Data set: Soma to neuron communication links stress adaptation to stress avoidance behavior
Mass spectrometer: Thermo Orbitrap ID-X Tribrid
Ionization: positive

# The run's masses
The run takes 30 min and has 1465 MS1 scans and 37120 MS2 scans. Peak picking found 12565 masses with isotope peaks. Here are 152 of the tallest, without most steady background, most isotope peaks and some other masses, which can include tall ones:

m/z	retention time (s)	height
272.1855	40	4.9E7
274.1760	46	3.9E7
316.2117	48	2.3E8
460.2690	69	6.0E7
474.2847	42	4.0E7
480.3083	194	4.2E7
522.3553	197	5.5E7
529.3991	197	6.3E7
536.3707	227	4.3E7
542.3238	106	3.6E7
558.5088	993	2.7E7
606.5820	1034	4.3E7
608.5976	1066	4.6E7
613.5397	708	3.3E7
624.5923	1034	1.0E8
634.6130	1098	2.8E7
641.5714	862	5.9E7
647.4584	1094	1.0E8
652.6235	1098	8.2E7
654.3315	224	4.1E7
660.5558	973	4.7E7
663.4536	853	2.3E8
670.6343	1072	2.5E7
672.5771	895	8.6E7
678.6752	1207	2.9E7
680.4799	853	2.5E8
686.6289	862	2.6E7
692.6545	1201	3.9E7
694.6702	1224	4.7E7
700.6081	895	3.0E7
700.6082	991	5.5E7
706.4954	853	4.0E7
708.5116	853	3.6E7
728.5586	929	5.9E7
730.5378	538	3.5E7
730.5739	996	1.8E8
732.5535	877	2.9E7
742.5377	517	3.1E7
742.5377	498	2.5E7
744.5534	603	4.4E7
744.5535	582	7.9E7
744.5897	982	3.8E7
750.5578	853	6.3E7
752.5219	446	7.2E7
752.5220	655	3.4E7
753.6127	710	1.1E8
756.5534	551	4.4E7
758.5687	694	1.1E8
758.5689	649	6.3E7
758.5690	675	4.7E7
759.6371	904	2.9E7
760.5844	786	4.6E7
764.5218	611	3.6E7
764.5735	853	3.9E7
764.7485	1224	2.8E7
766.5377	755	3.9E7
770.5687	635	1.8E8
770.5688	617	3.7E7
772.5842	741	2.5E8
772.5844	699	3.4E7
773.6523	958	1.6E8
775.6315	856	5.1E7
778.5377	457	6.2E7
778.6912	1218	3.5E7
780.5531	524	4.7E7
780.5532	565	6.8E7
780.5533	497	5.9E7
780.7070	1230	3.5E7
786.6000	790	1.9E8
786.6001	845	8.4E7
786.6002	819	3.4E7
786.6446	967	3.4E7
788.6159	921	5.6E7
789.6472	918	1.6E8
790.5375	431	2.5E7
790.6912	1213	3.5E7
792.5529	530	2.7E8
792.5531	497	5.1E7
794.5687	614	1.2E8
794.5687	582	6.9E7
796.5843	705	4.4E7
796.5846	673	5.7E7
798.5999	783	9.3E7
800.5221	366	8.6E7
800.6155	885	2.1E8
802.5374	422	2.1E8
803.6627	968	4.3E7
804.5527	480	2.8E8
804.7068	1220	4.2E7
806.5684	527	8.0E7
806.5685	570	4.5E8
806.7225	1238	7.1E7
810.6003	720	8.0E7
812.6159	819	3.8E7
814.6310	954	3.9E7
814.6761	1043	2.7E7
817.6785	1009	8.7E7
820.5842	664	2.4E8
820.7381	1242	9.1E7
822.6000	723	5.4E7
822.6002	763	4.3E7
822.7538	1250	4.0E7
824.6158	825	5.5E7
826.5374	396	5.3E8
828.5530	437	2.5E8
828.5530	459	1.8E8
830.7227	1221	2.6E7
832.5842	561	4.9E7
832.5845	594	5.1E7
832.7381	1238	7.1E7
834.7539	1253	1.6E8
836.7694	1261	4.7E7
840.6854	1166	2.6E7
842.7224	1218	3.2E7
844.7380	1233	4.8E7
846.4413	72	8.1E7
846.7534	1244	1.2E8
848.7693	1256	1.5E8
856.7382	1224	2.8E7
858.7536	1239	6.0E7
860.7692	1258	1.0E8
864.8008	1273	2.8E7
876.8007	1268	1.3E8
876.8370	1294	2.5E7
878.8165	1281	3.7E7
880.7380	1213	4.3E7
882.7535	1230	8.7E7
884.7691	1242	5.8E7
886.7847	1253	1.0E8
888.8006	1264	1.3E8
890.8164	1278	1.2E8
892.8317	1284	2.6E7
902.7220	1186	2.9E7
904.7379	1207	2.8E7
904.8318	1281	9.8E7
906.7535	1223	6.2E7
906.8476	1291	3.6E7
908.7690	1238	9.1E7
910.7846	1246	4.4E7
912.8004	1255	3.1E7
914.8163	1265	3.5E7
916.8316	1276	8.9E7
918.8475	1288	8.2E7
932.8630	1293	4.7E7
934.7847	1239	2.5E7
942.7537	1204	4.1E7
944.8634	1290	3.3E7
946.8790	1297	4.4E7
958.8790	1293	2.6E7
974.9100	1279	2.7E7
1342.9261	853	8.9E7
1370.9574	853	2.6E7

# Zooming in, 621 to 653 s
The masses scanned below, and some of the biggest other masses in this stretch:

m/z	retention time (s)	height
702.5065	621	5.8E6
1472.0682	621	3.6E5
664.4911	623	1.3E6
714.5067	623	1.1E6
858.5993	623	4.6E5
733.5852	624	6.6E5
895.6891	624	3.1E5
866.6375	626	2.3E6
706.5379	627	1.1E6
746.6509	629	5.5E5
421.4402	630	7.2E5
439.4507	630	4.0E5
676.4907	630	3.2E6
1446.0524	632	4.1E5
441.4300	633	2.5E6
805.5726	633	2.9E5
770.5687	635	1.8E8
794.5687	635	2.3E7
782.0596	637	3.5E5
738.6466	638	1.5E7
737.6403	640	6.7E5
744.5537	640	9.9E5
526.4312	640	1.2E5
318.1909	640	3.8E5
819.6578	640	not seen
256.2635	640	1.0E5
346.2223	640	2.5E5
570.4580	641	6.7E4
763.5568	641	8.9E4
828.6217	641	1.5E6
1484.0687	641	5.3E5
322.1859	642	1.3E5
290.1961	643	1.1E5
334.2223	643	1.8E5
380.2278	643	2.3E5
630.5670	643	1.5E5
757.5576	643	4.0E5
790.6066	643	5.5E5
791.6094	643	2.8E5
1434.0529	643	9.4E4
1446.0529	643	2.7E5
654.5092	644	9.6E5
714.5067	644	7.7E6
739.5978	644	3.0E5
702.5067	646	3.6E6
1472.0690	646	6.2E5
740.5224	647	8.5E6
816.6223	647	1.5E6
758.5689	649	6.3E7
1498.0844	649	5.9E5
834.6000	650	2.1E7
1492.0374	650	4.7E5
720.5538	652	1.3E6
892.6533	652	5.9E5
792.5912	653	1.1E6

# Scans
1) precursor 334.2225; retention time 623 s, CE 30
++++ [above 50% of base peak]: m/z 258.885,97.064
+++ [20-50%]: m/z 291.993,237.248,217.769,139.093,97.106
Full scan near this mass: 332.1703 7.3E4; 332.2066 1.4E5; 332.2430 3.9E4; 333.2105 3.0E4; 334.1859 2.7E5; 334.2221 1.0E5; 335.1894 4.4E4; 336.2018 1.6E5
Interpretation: Ion formula probably C16H32NO6+. A better scan would help confirm this. Some main peaks are unassigned, so the spectrum may be mixed. The spectrum may be mixed.

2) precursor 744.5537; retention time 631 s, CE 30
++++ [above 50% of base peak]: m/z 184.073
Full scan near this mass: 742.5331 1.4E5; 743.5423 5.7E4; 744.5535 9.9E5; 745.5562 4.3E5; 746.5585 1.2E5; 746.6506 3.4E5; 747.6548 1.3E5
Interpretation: Likely formula C41H78NO8P ([M+H]+, ion C41H79NO8P+). Estimated probability 1.00.
Peak formulas, by exact mass: 184.073 C5H15NO4P+

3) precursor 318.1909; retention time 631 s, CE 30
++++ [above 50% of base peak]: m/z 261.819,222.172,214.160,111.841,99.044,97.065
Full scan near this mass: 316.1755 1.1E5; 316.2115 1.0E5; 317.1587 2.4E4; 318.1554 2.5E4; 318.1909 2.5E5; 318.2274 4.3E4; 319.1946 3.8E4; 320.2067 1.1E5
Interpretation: Ion formula probably C15H28NO6+. A better scan would help confirm this.

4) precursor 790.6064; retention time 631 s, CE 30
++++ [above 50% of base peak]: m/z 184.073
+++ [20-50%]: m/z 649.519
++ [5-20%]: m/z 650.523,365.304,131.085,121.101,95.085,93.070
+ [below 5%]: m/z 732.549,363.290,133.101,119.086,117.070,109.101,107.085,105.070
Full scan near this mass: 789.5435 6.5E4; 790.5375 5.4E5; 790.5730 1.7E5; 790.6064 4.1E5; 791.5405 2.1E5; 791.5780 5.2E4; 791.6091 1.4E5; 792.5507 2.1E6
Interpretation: By mass alone: 131.085 C10H11+, 121.101 C9H13+, 95.085 C7H11+, 93.070 C7H9+. The spectrum may be mixed.

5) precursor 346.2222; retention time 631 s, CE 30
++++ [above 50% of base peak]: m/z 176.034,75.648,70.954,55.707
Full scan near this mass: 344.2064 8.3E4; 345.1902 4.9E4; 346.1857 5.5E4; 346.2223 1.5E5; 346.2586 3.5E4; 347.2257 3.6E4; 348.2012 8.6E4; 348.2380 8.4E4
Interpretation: Ion formula probably C17H32NO6+. A better scan would help confirm this. Some main peaks are unassigned, so the spectrum may be mixed.

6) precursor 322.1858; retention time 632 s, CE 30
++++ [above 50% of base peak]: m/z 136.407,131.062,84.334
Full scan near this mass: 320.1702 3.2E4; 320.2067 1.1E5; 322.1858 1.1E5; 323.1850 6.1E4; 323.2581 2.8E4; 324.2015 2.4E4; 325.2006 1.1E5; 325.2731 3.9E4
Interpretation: The ion is C14H28NO7+. A better scan would help confirm this. Some main peaks are unassigned, so the spectrum may be mixed.

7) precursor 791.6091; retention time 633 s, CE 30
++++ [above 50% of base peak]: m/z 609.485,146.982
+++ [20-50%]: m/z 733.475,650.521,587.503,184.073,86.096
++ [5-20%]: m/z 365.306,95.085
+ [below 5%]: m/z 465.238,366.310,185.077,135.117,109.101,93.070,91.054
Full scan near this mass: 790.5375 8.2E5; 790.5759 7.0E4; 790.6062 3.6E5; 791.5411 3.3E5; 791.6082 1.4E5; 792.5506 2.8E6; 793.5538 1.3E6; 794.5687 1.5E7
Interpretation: By mass alone: 95.085 C7H11+, 86.096 C5H12N+. The spectrum may be mixed.

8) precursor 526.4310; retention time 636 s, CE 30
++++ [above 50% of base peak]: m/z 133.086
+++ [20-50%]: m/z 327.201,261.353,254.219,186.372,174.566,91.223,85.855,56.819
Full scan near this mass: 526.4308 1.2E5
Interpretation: Likely formula C27H56O8 ([M+NH4]+, ion C27H60NO8+). Some main peaks are unassigned, so the spectrum may be mixed.

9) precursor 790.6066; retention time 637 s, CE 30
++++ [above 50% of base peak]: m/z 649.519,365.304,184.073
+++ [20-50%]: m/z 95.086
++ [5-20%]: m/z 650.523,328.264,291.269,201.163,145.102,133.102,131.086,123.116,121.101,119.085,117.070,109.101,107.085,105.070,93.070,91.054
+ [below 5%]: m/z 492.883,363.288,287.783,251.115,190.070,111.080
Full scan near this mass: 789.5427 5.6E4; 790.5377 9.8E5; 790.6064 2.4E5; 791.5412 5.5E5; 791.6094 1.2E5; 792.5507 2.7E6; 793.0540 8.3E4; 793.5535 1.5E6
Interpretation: By mass alone: 123.116 C9H15+, 119.085 C9H11+, 117.070 C9H9+, 109.101 C8H13+, 107.085 C8H11+, 105.070 C8H9+, 95.086 C7H11+, 93.070 C7H9+, 91.054 C7H7+. The spectrum may be mixed.

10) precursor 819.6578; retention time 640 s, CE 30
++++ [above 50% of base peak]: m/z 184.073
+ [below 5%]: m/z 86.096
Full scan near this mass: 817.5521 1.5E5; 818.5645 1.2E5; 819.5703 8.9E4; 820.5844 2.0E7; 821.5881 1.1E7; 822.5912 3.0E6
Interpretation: Likely formula C45H88NO8P ([M+NH4]+, ion C45H92N2O8P+). Estimated probability 0.74.
Peak formulas, by exact mass: 184.073 C5H15NO4P+

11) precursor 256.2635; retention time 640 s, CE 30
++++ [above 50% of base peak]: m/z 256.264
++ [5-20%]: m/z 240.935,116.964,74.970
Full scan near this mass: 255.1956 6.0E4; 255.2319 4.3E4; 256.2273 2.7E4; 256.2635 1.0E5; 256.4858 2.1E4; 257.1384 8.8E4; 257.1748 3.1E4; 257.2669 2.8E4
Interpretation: Ion formula probably C16H34NO+.

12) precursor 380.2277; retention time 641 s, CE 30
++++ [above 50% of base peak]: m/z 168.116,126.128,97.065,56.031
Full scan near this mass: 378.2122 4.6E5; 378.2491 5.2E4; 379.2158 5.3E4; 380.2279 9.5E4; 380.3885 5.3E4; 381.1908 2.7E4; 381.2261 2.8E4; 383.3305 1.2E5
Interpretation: Ion formula probably C17H34NO8+. This ion alone may not settle the call. Estimated probability 0.73.
Peak formulas, by exact mass: 126.128 C8H16N+; 97.065 C6H9O+

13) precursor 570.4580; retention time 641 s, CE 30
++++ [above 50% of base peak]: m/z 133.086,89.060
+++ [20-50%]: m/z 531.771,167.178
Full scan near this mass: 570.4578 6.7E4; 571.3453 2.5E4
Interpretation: Likely formula C29H60O9 ([M+NH4]+, ion C29H64NO9+). Estimated probability 0.86. Likely class: Organooxygen compounds. A better scan would help confirm this.
Candidates for C29H60O9 [M+NH4]+, with the chance of each: CCCCCCCCCCCCCOCCOCCOCCOCCOCCOCCOCCOCCO 29%; CC(C)CCCCCCCCCCOCCOCCOCCOCCOCCOCCOCCOCCO 4%; CCCCCCCCCCCCOCC(C)OCCOCCOCCOCCOCCOCCOCCO 3%; something else 64%
Peak formulas, by exact mass: 133.086 C6H13O3+; 89.060 C4H9O2+

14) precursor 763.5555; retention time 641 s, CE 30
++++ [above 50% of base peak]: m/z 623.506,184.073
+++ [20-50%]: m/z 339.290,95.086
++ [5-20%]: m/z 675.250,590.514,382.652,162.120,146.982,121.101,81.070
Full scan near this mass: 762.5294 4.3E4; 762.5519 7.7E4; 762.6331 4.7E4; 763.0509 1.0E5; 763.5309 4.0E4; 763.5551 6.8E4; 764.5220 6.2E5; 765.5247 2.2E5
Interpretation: By mass alone: 121.101 C9H13+, 95.086 C7H11+, 81.070 C6H9+. The spectrum may be mixed.

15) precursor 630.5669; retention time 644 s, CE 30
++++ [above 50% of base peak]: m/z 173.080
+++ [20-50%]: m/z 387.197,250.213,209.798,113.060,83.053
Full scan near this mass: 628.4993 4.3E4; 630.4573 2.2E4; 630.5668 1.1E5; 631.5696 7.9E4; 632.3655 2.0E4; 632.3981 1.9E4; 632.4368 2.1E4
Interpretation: Candidate ion formulas, none certain: C37H76NO6+ 0.64. The first would be C37H72O6 as [M+NH4]+. If C37H76NO6+: fragments: 173.080 C8H13O4+, 113.060 C6H9O2+.

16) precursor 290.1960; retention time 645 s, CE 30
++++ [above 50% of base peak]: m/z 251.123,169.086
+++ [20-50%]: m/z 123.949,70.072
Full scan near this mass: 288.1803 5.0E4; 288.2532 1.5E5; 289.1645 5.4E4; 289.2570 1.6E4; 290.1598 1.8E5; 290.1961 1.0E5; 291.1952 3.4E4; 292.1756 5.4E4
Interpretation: Ion formula probably C14H28NO5+. A better scan would help confirm this. Some main peaks are unassigned, so the spectrum may be mixed. The spectrum may be mixed.

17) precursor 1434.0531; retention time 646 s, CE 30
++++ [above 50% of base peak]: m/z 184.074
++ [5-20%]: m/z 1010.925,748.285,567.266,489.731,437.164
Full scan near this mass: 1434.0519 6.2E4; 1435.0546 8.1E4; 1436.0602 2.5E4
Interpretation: Ion formula probably C76H152N2NaO16P2+. This ion alone may not settle the call. Estimated probability 0.60.

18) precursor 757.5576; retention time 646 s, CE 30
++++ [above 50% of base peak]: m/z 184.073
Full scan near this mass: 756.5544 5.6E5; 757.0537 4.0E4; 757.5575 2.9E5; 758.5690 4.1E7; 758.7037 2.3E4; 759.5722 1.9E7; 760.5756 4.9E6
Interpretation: [M+H]+ of C42H78NO8P; a weak lead is PE-NMe2(20:3(5Z,8Z,11Z)/15:0), CCCCCCCCC=CCC=CCC=CCCCC(=O)OCC(COP(=O)(O)OCCN(C)C)OC(=O)CCCCCCCCCCCCCC or something close to it. The selected precursor is its M+1 isotope peak. Estimated probability 0.52.

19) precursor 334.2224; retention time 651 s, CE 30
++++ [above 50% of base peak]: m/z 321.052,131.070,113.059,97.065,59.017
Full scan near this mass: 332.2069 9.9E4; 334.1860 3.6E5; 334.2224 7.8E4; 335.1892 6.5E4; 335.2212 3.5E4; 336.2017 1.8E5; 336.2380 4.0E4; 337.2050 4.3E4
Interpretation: Ion formula probably C16H32NO6+. Estimated probability 0.71. The spectrum may be mixed.
Candidates for C16H28O6 [M+NH4]+, with the chance of each: oscr#15, CC1OC(OCCCCCCCC=CC(=O)O)C(O)CC1O 10%; something else 90%
Peak formulas, by exact mass: 131.070 C6H11O3+; 113.059 C6H9O2+; 97.065 C6H9O+

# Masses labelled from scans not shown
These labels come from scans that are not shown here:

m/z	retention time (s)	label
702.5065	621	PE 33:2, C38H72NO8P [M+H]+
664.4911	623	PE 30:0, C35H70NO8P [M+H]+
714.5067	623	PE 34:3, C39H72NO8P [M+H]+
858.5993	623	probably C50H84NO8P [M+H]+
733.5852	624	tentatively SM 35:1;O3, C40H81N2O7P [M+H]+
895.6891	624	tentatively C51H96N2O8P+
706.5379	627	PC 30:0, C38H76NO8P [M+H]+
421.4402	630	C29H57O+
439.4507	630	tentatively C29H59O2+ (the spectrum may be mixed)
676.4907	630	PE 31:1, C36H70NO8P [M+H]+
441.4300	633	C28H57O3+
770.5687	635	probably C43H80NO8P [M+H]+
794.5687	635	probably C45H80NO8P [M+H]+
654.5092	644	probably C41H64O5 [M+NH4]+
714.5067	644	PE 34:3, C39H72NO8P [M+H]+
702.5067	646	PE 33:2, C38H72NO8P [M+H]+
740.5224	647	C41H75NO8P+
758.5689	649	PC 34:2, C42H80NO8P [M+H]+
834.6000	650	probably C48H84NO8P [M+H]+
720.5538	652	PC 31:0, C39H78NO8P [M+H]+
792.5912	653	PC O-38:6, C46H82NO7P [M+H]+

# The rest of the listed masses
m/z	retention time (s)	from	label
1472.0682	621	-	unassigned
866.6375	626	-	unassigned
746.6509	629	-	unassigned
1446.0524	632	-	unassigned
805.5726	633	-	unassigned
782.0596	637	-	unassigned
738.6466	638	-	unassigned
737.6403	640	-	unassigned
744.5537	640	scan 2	probably C41H78NO8P [M+H]+
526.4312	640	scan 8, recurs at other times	probably C27H56O8 [M+NH4]+ (the spectrum may be mixed) (perhaps background, or a peak's tail)
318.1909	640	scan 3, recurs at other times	tentatively C15H28NO6+ (perhaps background, or a peak's tail)
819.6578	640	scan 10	probably C45H88NO8P [M+NH4]+ (not in the survey scan, so doubtful)
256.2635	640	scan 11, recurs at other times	tentatively C16H34NO+ (perhaps background, or a peak's tail)
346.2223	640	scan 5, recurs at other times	tentatively C17H32NO6+ (the spectrum may be mixed) (perhaps background, or a peak's tail)
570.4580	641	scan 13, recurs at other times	probably C29H60O9 [M+NH4]+ (perhaps background, or a peak's tail)
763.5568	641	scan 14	unassigned
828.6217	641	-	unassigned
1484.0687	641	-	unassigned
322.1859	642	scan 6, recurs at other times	probably C14H28NO7+ (the spectrum may be mixed) (perhaps background, or a peak's tail)
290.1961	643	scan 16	tentatively C14H28NO5+ (the spectrum may be mixed)
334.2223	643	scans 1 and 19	tentatively C16H32NO6+ (the spectrum may be mixed)
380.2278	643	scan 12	tentatively C17H34NO8+
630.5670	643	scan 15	unassigned
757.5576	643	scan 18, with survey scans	probably an isotope peak of 756.5540
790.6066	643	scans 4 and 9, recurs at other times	unassigned (perhaps background, or a peak's tail)
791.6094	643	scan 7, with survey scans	probably an isotope peak of 790.6066
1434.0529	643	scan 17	tentatively C76H152N2NaO16P2+
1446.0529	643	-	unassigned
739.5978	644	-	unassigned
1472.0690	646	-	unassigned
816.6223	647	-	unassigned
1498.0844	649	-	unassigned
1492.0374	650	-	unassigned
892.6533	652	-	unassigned